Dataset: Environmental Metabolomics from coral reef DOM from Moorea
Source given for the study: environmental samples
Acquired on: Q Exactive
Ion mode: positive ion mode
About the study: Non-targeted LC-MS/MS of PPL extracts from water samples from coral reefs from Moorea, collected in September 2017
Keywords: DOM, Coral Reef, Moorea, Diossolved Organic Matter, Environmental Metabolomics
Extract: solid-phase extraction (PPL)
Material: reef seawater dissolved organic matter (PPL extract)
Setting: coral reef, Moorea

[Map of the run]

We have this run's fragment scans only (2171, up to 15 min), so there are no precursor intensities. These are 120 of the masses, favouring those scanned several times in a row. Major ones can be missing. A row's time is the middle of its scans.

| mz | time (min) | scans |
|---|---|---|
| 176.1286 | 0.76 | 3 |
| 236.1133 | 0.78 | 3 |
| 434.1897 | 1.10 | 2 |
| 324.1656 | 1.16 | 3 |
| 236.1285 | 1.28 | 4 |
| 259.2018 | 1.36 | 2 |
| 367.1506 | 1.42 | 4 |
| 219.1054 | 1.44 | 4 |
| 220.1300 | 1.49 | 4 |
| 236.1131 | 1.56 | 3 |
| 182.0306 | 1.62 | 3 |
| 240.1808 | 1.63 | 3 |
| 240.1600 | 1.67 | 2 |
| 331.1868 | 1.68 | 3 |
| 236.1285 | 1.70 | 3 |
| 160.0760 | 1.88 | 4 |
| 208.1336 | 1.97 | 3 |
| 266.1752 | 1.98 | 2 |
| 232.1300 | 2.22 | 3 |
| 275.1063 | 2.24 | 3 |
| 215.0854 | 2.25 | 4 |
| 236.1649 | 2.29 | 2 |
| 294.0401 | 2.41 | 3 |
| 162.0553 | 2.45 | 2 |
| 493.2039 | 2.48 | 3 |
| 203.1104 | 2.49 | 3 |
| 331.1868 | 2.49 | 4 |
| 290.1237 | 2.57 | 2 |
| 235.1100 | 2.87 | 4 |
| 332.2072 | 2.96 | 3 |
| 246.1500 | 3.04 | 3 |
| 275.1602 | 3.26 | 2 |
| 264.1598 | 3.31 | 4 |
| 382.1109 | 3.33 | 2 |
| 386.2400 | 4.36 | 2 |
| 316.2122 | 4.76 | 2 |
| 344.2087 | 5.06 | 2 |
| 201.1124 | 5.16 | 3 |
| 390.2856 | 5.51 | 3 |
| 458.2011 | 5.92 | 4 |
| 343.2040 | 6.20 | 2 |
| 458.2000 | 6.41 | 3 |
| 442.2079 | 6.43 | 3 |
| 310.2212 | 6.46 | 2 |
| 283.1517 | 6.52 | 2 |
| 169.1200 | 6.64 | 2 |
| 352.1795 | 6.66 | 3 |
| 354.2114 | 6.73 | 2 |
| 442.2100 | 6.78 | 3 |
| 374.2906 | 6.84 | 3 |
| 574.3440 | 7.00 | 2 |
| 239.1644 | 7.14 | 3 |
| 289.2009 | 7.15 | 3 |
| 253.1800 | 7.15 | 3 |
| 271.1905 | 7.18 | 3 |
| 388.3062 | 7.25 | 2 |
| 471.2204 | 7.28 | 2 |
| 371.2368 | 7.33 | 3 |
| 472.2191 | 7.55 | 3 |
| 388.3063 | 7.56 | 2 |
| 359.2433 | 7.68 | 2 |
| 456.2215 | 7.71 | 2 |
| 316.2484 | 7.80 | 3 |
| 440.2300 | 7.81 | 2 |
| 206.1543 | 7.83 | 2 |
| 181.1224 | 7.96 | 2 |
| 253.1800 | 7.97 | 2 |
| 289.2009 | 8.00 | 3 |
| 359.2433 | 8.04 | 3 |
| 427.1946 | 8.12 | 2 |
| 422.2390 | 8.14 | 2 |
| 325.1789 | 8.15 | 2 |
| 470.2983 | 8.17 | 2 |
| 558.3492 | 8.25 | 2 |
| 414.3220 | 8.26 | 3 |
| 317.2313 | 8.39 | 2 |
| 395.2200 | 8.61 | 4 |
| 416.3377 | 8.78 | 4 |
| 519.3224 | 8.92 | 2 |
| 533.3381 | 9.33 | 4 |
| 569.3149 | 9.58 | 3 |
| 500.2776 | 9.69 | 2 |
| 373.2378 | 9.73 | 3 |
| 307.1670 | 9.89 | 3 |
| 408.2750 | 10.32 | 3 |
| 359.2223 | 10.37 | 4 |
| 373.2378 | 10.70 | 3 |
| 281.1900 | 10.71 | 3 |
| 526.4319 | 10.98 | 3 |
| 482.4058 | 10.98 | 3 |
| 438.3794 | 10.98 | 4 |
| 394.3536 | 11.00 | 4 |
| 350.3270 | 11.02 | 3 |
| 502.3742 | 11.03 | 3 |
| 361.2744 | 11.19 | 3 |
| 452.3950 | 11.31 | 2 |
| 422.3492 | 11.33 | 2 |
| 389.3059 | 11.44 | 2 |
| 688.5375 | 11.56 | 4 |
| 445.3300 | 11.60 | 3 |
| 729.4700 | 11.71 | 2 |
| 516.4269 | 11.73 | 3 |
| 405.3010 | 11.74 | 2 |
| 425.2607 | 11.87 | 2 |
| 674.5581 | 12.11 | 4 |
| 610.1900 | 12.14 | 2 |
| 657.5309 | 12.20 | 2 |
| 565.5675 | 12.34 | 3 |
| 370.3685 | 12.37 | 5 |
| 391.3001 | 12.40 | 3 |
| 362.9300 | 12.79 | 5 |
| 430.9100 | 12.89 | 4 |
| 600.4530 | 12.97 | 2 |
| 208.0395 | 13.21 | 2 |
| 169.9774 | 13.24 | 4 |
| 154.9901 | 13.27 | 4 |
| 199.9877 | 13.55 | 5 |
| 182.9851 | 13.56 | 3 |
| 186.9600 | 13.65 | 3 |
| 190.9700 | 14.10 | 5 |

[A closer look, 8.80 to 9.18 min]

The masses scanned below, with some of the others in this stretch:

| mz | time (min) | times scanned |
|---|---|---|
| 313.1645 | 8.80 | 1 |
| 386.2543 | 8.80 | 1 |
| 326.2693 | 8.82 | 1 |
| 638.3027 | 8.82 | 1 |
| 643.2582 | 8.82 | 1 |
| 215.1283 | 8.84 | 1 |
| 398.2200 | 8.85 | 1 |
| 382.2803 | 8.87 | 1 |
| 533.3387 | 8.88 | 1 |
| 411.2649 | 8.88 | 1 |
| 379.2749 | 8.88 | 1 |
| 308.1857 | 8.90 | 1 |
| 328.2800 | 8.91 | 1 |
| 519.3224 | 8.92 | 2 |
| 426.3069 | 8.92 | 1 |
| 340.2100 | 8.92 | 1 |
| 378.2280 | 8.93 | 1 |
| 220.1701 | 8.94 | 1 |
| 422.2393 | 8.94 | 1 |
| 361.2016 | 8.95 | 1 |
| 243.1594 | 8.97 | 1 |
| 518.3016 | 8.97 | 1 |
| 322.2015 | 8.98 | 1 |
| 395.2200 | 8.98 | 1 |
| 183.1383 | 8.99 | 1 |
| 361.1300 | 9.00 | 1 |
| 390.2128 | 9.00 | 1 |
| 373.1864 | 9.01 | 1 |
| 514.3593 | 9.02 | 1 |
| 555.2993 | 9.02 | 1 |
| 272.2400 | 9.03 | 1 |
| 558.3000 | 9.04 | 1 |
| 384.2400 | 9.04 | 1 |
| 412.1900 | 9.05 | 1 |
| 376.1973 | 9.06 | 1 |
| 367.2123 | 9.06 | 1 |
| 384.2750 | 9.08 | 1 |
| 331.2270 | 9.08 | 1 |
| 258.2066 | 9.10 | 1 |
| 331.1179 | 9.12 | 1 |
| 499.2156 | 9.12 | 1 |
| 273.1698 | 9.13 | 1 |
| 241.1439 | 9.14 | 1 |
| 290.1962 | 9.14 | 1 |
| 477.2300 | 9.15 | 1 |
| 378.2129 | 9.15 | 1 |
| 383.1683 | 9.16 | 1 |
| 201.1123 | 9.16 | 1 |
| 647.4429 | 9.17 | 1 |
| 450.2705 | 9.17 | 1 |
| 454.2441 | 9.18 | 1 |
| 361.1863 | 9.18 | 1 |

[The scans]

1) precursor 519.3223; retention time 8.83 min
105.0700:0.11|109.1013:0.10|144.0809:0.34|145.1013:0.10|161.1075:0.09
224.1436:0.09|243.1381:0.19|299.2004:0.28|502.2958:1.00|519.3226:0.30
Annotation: Best ion formula, uncertain: C32H43N2O4+.
Annotated peaks:
  105.0700 C8H9+
  109.1013 C8H13+
  144.0809 C10H10N+
  145.1013 C11H13+
  161.1075 C10H13N2+
  224.1436 C16H18N+
  243.1381 C16H19O2+
  299.2004 C20H27O2+
  502.2958 C32H40NO4+
  519.3226 C32H43N2O4+ precursor

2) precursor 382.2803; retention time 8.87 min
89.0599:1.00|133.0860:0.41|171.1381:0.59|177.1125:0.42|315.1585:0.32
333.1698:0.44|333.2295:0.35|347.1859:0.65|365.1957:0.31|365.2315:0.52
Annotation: Ion C18H40NO7+, likely [M+NH4]+ of C18H36O7; structure open.
Annotated peaks:
  89.0599 C4H9O2+
  133.0860 C6H13O3+
  171.1381 C10H19O2+
  177.1125 C8H17O4+

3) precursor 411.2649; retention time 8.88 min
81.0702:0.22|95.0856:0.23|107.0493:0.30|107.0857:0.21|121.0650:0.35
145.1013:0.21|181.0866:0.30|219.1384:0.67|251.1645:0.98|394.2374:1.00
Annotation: Best ion formula, uncertain: C25H35N2O3+.
Annotated peaks:
  81.0702 C6H9+
  95.0856 C7H11+
  107.0493 C7H7O+
  107.0857 C8H11+
  121.0650 C8H9O+
  145.1013 C11H13+
  181.0866 C10H13O3+
  219.1384 C14H19O2+
  251.1645 C15H23O3+
  394.2374 C25H32NO3+

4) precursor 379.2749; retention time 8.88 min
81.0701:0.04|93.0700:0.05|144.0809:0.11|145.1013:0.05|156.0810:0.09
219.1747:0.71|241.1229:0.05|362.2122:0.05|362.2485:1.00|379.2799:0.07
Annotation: Ion C25H35N2O+, likely [M+H]+ of C25H34N2O; structure open.
Annotated peaks:
  81.0701 C6H9+
  93.0700 C7H9+
  144.0809 C10H10N+
  145.1013 C11H13+
  156.0810 C11H10N+
  219.1747 C15H23O+
  362.2485 C25H32NO+

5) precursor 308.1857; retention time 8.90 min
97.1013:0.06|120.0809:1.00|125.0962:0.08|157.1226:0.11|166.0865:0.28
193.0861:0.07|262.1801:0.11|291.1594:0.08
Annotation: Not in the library, but it fragments like FA 8:1 amide of phenylalanine offset by +18.0106 = +H2O. (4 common, 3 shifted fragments) That gives C17H26NO4+. The link is tentative.
Annotated peaks:
  97.1013 C7H13+
  120.0809 C8H10N+
  125.0962 C8H13O+
  166.0865 C9H12NO2+
  262.1801 C16H24NO2+

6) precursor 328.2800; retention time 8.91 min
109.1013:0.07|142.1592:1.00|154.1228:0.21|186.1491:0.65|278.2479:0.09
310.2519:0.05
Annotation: Low-mass fragments fit 142.1592 C9H20N+, 109.1013 C8H13+.

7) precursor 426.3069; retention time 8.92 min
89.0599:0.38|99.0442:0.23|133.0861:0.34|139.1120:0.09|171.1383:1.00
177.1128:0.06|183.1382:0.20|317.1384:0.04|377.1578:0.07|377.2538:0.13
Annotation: Ion C20H44NO8+, likely [M+NH4]+ of C20H40O8; structure open.
Annotated peaks:
  89.0599 C4H9O2+
  99.0442 C5H7O2+
  133.0861 C6H13O3+
  139.1120 C9H15O+
  171.1383 C10H19O2+
  177.1128 C8H17O4+
  183.1382 C11H19O2+
  377.2538 C19H37O7+

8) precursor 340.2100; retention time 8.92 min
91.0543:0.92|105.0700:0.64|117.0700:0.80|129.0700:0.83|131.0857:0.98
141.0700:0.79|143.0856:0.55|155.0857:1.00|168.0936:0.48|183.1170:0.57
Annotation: Low-mass fragments fit 155.0857 C12H11+, 143.0856 C11H11+, 141.0700 C11H9+, 131.0857 C10H11+, 129.0700 C10H9+, 117.0700 C9H9+, 105.0700 C8H9+, 91.0543 C7H7+. Ranked ion formulas (unconfirmed): C22H30NS+ 0.15.

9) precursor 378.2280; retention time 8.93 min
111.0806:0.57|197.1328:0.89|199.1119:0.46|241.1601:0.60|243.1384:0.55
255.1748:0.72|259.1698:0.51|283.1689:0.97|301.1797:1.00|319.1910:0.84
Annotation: Composition C21H32NO5+; not identified further.
Annotated peaks:
  111.0806 C7H11O+
  197.1328 C15H17+
  199.1119 C14H15O+
  243.1384 C16H19O2+
  255.1748 C18H23O+
  259.1698 C17H23O2+
  283.1689 C19H23O2+
  301.1797 C19H25O3+
  319.1910 C19H27O4+

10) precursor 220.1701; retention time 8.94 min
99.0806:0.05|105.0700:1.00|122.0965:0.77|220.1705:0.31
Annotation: Ion C14H22NO+, likely [M+H]+ of C14H21NO; structure open.
Annotated peaks:
  99.0806 C6H11O+
  105.0700 C8H9+
  122.0965 C8H12N+
  220.1705 C14H22NO+ precursor
Ranked candidates for C14H21NO [M+H]+:
  3-methyl-N-(2-phenylethyl)pentanamide, CCC(C)CC(=O)NCCc1ccccc1 13%
  Phenylethylamide 219.2, CCCCCC(=O)NCCc1ccccc1 9%
  not listed 78%

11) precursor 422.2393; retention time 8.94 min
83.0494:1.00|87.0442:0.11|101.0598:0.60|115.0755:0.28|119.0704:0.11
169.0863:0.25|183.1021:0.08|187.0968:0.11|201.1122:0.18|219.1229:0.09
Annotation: Ion C19H36NO9+, likely [M+NH4]+ of C19H32O9; structure open.
Annotated peaks:
  83.0494 C5H7O+
  87.0442 C4H7O2+
  101.0598 C5H9O2+
  115.0755 C6H11O2+
  119.0704 C5H11O3+
  169.0863 C9H13O3+
  183.1021 C10H15O3+
  187.0968 C9H15O4+
  201.1122 C10H17O4+
  219.1229 C10H19O5+

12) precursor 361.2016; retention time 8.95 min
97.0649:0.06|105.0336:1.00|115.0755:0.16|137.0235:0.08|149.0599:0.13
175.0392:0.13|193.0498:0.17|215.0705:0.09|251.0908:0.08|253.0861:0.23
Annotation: Best ion formula, uncertain: C21H29O5+.
Annotated peaks:
  97.0649 C6H9O+
  105.0336 C7H5O+
  115.0755 C6H11O2+
  137.0235 C7H5O3+
  149.0599 C9H9O2+
  175.0392 C10H7O3+
  193.0498 C10H9O4+
  215.0705 C13H11O3+
  251.0908 C13H15O5+

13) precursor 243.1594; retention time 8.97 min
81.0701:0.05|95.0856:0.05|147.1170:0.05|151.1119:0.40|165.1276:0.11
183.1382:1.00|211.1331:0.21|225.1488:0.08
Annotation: Composition C13H23O4+; not identified further.
Annotated peaks:
  81.0701 C6H9+
  95.0856 C7H11+
  147.1170 C11H15+
  151.1119 C10H15O+
  165.1276 C11H17O+
  183.1382 C11H19O2+
  211.1331 C12H19O3+
  225.1488 C13H21O3+

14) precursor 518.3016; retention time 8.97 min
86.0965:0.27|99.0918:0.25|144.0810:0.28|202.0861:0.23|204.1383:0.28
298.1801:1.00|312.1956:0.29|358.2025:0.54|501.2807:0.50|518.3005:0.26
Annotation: Best ion formula, uncertain: C31H40N3O4+.
Annotated peaks:
  86.0965 C5H12N+
  99.0918 C5H11N2+
  144.0810 C10H10N+
  202.0861 C12H12NO2+
  204.1383 C13H18NO+
  298.1801 C19H24NO2+
  312.1956 C20H26NO2+
  358.2025 C21H28NO4+
  518.3005 C31H40N3O4+ precursor

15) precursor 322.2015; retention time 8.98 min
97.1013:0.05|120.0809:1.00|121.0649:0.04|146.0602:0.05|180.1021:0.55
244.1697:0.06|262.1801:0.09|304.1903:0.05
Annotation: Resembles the [M+H]+ spectrum of 3-hydroxypentanoyl phenylalanine (CCC(O)CC(=O)NC(Cc1ccccc1)C(=O)O, m/z 266.1387); the precursor differs by +C4H8. 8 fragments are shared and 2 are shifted. That gives C18H27NO4 ([M+H]+). The link is tentative.
Annotated peaks:
  120.0809 C8H10N+
  121.0649 C8H9O+
  146.0602 C9H8NO+
  180.1021 C10H14NO2+
  244.1697 C16H22NO+
  262.1801 C16H24NO2+

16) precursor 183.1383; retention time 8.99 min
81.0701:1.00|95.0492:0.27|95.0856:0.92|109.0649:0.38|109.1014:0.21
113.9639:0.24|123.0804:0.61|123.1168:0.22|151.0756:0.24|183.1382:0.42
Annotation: Composition C11H19O2+; not identified further.
Annotated peaks:
  81.0701 C6H9+
  95.0492 C6H7O+
  95.0856 C7H11+
  109.0649 C7H9O+
  109.1014 C8H13+
  123.0804 C8H11O+
  123.1168 C9H15+
  183.1382 C11H19O2+ precursor

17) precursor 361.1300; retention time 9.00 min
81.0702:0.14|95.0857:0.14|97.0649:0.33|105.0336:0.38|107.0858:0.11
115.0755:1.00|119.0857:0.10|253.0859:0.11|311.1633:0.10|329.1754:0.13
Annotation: Ion C19H21O7+, likely [M+H]+ of C19H20O7; structure open. A better scan would help confirm this.
Annotated peaks:
  81.0702 C6H9+
  95.0857 C7H11+
  97.0649 C6H9O+
  105.0336 C7H5O+
  107.0858 C8H11+
  115.0755 C6H11O2+
  119.0857 C9H11+
  253.0859 C16H13O3+

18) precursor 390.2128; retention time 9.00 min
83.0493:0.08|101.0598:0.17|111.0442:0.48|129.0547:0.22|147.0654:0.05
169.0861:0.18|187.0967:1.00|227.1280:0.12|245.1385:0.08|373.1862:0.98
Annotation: Composition C18H32NO8+; not identified further.
Annotated peaks:
  83.0493 C5H7O+
  101.0598 C5H9O2+
  111.0442 C6H7O2+
  129.0547 C6H9O3+
  147.0654 C6H11O4+
  169.0861 C9H13O3+
  187.0967 C9H15O4+
  227.1280 C12H19O4+
  245.1385 C12H21O5+
  373.1862 C18H29O8+

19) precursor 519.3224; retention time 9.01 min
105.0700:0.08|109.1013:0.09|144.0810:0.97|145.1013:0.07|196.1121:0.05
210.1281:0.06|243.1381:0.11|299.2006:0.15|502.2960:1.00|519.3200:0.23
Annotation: Best ion formula, uncertain: C32H43N2O4+.
Annotated peaks:
  105.0700 C8H9+
  109.1013 C8H13+
  144.0810 C10H10N+
  145.1013 C11H13+
  196.1121 C14H14N+
  210.1281 C15H16N+
  243.1381 C16H19O2+
  299.2006 C20H27O2+
  502.2960 C32H40NO4+
  519.3200 C32H43N2O4+ precursor

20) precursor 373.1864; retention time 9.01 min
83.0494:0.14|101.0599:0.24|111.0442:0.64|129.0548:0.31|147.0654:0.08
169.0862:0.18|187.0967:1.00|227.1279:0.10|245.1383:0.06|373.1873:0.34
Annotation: Composition C18H29O8+; not identified further.
Annotated peaks:
  83.0494 C5H7O+
  101.0599 C5H9O2+
  111.0442 C6H7O2+
  129.0548 C6H9O3+
  147.0654 C6H11O4+
  169.0862 C9H13O3+
  187.0967 C9H15O4+
  227.1279 C12H19O4+
  245.1383 C12H21O5+
  373.1873 C18H29O8+ precursor

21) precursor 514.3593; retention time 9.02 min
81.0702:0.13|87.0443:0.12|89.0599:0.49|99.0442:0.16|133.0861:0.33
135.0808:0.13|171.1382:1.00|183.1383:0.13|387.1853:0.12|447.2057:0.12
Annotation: Ion C24H52NO10+, likely [M+NH4]+ of C24H48O10; structure open.
Annotated peaks:
  81.0702 C6H9+
  87.0443 C4H7O2+
  89.0599 C4H9O2+
  99.0442 C5H7O2+
  133.0861 C6H13O3+
  135.0808 C9H11O+
  171.1382 C10H19O2+
  183.1383 C11H19O2+

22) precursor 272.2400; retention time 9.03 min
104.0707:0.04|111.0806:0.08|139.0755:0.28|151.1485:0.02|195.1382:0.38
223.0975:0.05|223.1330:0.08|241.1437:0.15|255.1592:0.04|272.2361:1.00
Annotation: No confident match or formula.

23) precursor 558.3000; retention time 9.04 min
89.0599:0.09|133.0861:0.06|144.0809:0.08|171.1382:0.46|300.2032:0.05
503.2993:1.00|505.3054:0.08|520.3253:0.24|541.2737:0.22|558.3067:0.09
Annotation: Precursor loses NH3 to 541.2737. Low-mass fragments fit 171.1382 C10H19O2+, 144.0809 C10H10N+, 133.0861 C6H13O3+, 89.0599 C4H9O2+.

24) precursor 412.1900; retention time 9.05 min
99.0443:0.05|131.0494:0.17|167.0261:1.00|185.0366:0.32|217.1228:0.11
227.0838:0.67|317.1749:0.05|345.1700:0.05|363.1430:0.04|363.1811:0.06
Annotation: Ion C21H31ClNO5+, likely [M+NH4]+ of C21H27ClO5; structure open.
Annotated peaks:
  99.0443 C5H7O2+
  131.0494 C9H7O+
  167.0261 C9H8ClO+
  185.0366 C9H10ClO2+
  217.1228 C14H17O2+
  227.0838 C12H16ClO2+
  317.1749 C19H25O4+
Ranked candidates for C21H27ClO5 [M+NH4]+:
  CC(C)(c1ccc(OCC(O)CO)cc1)c1ccc(OCC(O)CCl)cc1 21%
  not listed 79%

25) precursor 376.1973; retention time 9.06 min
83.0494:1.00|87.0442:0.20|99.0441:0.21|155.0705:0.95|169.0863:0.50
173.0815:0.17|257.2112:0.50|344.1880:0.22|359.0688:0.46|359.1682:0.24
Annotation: Ion C17H30NO8+, likely [M+NH4]+ of C17H26O8; structure open.
Annotated peaks:
  83.0494 C5H7O+
  87.0442 C4H7O2+
  99.0441 C5H7O2+
  155.0705 C8H11O3+
  169.0863 C9H13O3+
  173.0815 C8H13O4+
  257.2112 C15H29O3+
Ranked candidates for C17H26O8 [M+NH4]+:
  CC1CCC(=O)OC(C)CC(=O)OC(C)CC(=O)OC(C)CC(=O)O1 (in silico) 13%
  not listed 87%

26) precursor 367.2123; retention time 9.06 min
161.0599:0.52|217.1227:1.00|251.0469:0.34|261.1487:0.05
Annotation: Ion C20H31O6+, likely [M+H]+ of C20H30O6; structure open.
Annotated peaks:
  161.0599 C10H9O2+
  217.1227 C14H17O2+
  261.1487 C16H21O3+

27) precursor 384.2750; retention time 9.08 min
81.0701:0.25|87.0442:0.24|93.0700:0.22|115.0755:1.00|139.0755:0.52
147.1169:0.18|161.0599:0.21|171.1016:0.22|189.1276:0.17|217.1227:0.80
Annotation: Ion C21H38NO5+, likely [M+NH4]+ of C21H34O5; structure open.
Annotated peaks:
  81.0701 C6H9+
  87.0442 C4H7O2+
  93.0700 C7H9+
  115.0755 C6H11O2+
  139.0755 C8H11O2+
  147.1169 C11H15+
  161.0599 C10H9O2+
  171.1016 C9H15O3+
  189.1276 C13H17O+

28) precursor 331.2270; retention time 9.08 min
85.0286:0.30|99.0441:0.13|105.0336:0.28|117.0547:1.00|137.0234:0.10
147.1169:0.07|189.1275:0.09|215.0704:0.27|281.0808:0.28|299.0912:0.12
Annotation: Best ion formula, uncertain: C21H31O3+. This ion alone may not settle the call.
Annotated peaks:
  85.0286 C4H5O2+
  99.0441 C5H7O2+
  105.0336 C7H5O+
  117.0547 C5H9O3+
  137.0234 C7H5O3+
  147.1169 C11H15+
  189.1275 C13H17O+

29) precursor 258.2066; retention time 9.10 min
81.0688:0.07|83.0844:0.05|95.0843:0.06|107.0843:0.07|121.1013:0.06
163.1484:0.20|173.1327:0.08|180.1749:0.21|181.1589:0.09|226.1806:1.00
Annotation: Ion C14H28NO3+, likely [M+H]+ of C14H27NO3; structure open. Likely class: Fatty Acyls.
Annotated peaks:
  121.1013 C9H13+
  163.1484 C12H19+
  173.1327 C13H17+
  180.1749 C12H22N+
  181.1589 C12H21O+
  226.1806 C13H24NO2+
Ranked candidates for C14H27NO3 [M+H]+:
  COC(=O)CCCCCCCCCCCC(N)=O (in silico) 9%
  14-amino-14-oxotetradecanoic acid, NC(=O)CCCCCCCCCCCCC(=O)O (in silico) 3%
  not listed 88%

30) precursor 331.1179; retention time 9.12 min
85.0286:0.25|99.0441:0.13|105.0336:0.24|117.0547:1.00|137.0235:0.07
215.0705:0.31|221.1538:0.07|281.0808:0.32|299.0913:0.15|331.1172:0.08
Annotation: Ion C18H19O6+, likely [M+H]+ of C18H18O6; structure open. Likely class: Benzene and substituted derivatives.
Annotated peaks:
  85.0286 C4H5O2+
  99.0441 C5H7O2+
  105.0336 C7H5O+
  117.0547 C5H9O3+
  137.0235 C7H5O3+
  215.0705 C13H11O3+
  281.0808 C17H13O4+
  299.0913 C17H15O5+
  331.1172 C18H19O6+ precursor

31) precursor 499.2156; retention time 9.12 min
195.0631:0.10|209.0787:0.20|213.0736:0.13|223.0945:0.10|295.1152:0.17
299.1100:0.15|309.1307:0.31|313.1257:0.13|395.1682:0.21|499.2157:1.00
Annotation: Ion C22H36NaO11+, likely [M+Na]+ of C22H36O11; structure open.
Annotated peaks:
  195.0631 C8H12NaO4+
  209.0787 C9H14NaO4+
  213.0736 C8H14NaO5+
  223.0945 C10H16NaO4+
  295.1152 C13H20NaO6+
  299.1100 C12H20NaO7+
  309.1307 C14H22NaO6+
  313.1257 C13H22NaO7+
  395.1682 C18H28NaO8+
  499.2157 C22H36NaO11+ precursor

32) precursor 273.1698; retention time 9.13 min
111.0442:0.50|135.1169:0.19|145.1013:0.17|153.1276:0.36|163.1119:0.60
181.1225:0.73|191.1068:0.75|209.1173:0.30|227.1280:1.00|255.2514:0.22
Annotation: Ion C14H25O5+, likely [M+H]+ of C14H24O5; structure open.
Annotated peaks:
  111.0442 C6H7O2+
  135.1169 C10H15+
  145.1013 C11H13+
  153.1276 C10H17O+
  163.1119 C11H15O+
  181.1225 C11H17O2+
  191.1068 C12H15O2+
  209.1173 C12H17O3+
  227.1280 C12H19O4+

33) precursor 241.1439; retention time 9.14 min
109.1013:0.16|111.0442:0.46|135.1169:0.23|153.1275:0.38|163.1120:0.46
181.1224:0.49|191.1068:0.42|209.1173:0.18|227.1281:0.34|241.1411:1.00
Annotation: Precursor loses CH4O to 209.1173, C2H4O2 to 181.1224, C5H8O4 to 109.1013. Ranked ion formulas (unconfirmed): C13H21O4+ 0.88. Under C13H21O4+: assigned ions: 227.1281 C12H19O4+, 209.1173 C12H17O3+, 191.1068 C12H15O2+, 181.1224 C11H17O2+, 163.1120 C11H15O+, 153.1275 C10H17O+, 135.1169 C10H15+, 111.0442 C6H7O2+, 109.1013 C8H13+.

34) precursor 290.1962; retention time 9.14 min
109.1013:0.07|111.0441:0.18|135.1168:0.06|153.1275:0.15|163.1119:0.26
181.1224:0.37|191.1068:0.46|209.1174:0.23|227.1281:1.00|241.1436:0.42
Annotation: Comes out with scan 32, and the two masses fit one molecule, C14H24O5, as [M+H]+ there and [M+NH4]+ here. So this ion is probably C14H28NO5+.
Annotated peaks:
  109.1013 C8H13+
  111.0441 C6H7O2+
  135.1168 C10H15+
  153.1275 C10H17O+
  163.1119 C11H15O+
  181.1224 C11H17O2+
  191.1068 C12H15O2+
  209.1174 C12H17O3+
  227.1281 C12H19O4+

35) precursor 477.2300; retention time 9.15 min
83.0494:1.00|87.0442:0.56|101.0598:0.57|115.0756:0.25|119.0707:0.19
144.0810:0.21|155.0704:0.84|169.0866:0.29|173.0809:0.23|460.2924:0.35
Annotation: Low-mass fragments fit 169.0866 C9H13O3+, 155.0704 C8H11O3+, 144.0810 C10H10N+, 119.0707 C5H11O3+, 115.0756 C6H11O2+, 101.0598 C5H9O2+, 87.0442 C4H7O2+, 83.0494 C5H7O+.

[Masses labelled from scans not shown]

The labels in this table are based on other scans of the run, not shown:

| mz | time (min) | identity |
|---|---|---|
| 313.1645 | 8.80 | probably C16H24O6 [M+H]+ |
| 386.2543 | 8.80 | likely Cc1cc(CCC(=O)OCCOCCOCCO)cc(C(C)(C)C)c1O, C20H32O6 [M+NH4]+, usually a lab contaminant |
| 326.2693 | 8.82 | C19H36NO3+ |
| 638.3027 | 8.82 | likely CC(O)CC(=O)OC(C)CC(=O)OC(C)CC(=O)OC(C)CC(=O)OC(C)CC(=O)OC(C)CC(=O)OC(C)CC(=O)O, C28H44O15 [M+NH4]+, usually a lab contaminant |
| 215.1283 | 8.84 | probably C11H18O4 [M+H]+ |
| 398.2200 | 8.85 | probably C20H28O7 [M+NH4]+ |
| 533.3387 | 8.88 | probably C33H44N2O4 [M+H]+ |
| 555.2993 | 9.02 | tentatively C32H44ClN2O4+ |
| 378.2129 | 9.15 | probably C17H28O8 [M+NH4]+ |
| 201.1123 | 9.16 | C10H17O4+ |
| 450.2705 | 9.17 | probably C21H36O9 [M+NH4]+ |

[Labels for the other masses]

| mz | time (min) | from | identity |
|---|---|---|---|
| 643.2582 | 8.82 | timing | probably [M+Na]+ of the molecule that gives 638.3027 (C28H44O15), usually a lab contaminant |
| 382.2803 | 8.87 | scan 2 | probably C18H36O7 [M+NH4]+, in a PEG-type series, so probably a contaminant |
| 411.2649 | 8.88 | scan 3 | tentatively C25H35N2O3+ |
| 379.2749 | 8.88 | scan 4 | probably C25H34N2O [M+H]+ |
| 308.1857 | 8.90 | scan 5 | C17H26NO4+ |
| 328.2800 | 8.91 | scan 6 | unknown |
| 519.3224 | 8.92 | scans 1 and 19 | tentatively C32H43N2O4+ |
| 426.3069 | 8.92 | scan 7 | probably C20H40O8 [M+NH4]+, in a PEG-type series, so probably a contaminant |
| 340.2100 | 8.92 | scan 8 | unknown |
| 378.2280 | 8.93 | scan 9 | C21H32NO5+ |
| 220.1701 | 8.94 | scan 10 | probably C14H21NO [M+H]+ |
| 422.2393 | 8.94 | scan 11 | probably C19H32O9 [M+NH4]+ |
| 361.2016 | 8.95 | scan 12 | tentatively C21H29O5+ |
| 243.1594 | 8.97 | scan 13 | C13H23O4+ |
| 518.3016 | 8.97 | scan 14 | tentatively C31H40N3O4+ |
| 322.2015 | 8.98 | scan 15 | probably C18H27NO4 [M+H]+ |
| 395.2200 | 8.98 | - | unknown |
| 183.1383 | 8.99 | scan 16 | C11H19O2+ |
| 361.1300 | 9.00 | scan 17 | probably C19H20O7 [M+H]+ |
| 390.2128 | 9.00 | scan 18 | C18H32NO8+ |
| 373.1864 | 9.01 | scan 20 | C18H29O8+ |
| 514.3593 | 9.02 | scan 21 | probably C24H48O10 [M+NH4]+, in a PEG-type series, so probably a contaminant |
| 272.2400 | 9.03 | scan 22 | unknown |
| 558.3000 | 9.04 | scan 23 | unknown |
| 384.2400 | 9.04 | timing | probably [M+NH4]+ of the molecule that gives 367.2123 (C20H30O6) |
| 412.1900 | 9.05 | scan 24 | probably C21H27ClO5 [M+NH4]+ |
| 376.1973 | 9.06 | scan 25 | probably C17H26O8 [M+NH4]+ |
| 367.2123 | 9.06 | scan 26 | probably C20H30O6 [M+H]+ |
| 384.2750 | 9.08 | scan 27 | probably C21H34O5 [M+NH4]+ |
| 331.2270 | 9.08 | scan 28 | tentatively C21H31O3+ |
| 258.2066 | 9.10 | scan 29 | probably C14H27NO3 [M+H]+ |
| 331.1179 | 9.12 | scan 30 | probably C18H18O6 [M+H]+ |
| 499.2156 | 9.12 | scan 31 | probably C22H36O11 [M+Na]+ |
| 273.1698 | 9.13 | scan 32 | probably C14H24O5 [M+H]+ |
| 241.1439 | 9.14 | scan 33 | unknown |
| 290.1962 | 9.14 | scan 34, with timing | probably [M+NH4]+ of the molecule that gives 273.1698 (C14H24O5) |
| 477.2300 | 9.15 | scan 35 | unknown |
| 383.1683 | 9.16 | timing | probably [M+Na]+ of the molecule that gives 378.2129 (C17H28O8) |
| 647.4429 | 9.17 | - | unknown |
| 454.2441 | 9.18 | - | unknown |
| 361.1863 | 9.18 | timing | probably [M+H]+ of the molecule that gives 378.2129 (C17H28O8) |

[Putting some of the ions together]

- At 8.82 min, 2 masses probably come from one molecule, likely CC(O)CC(=O)OC(C)CC(=O)OC(C)CC(=O)OC(C)CC(=O)OC(C)CC(=O)OC(C)CC(=O)OC(C)CC(=O)O (C28H44O15), usually a lab contaminant: 638.3027 [M+NH4]+ and 643.2582 [M+Na]+.
- At 9.06 min, 2 masses probably come from one molecule, C20H30O6: 367.2123 [M+H]+ and 384.2400 [M+NH4]+.
- At 9.13 min, 2 masses probably come from one molecule, C14H24O5: 273.1698 [M+H]+ and 290.1962 [M+NH4]+.
- At 9.15 min, 3 masses probably come from one molecule, C17H28O8: 378.2129 [M+NH4]+, 361.1863 [M+H]+ and 383.1683 [M+Na]+.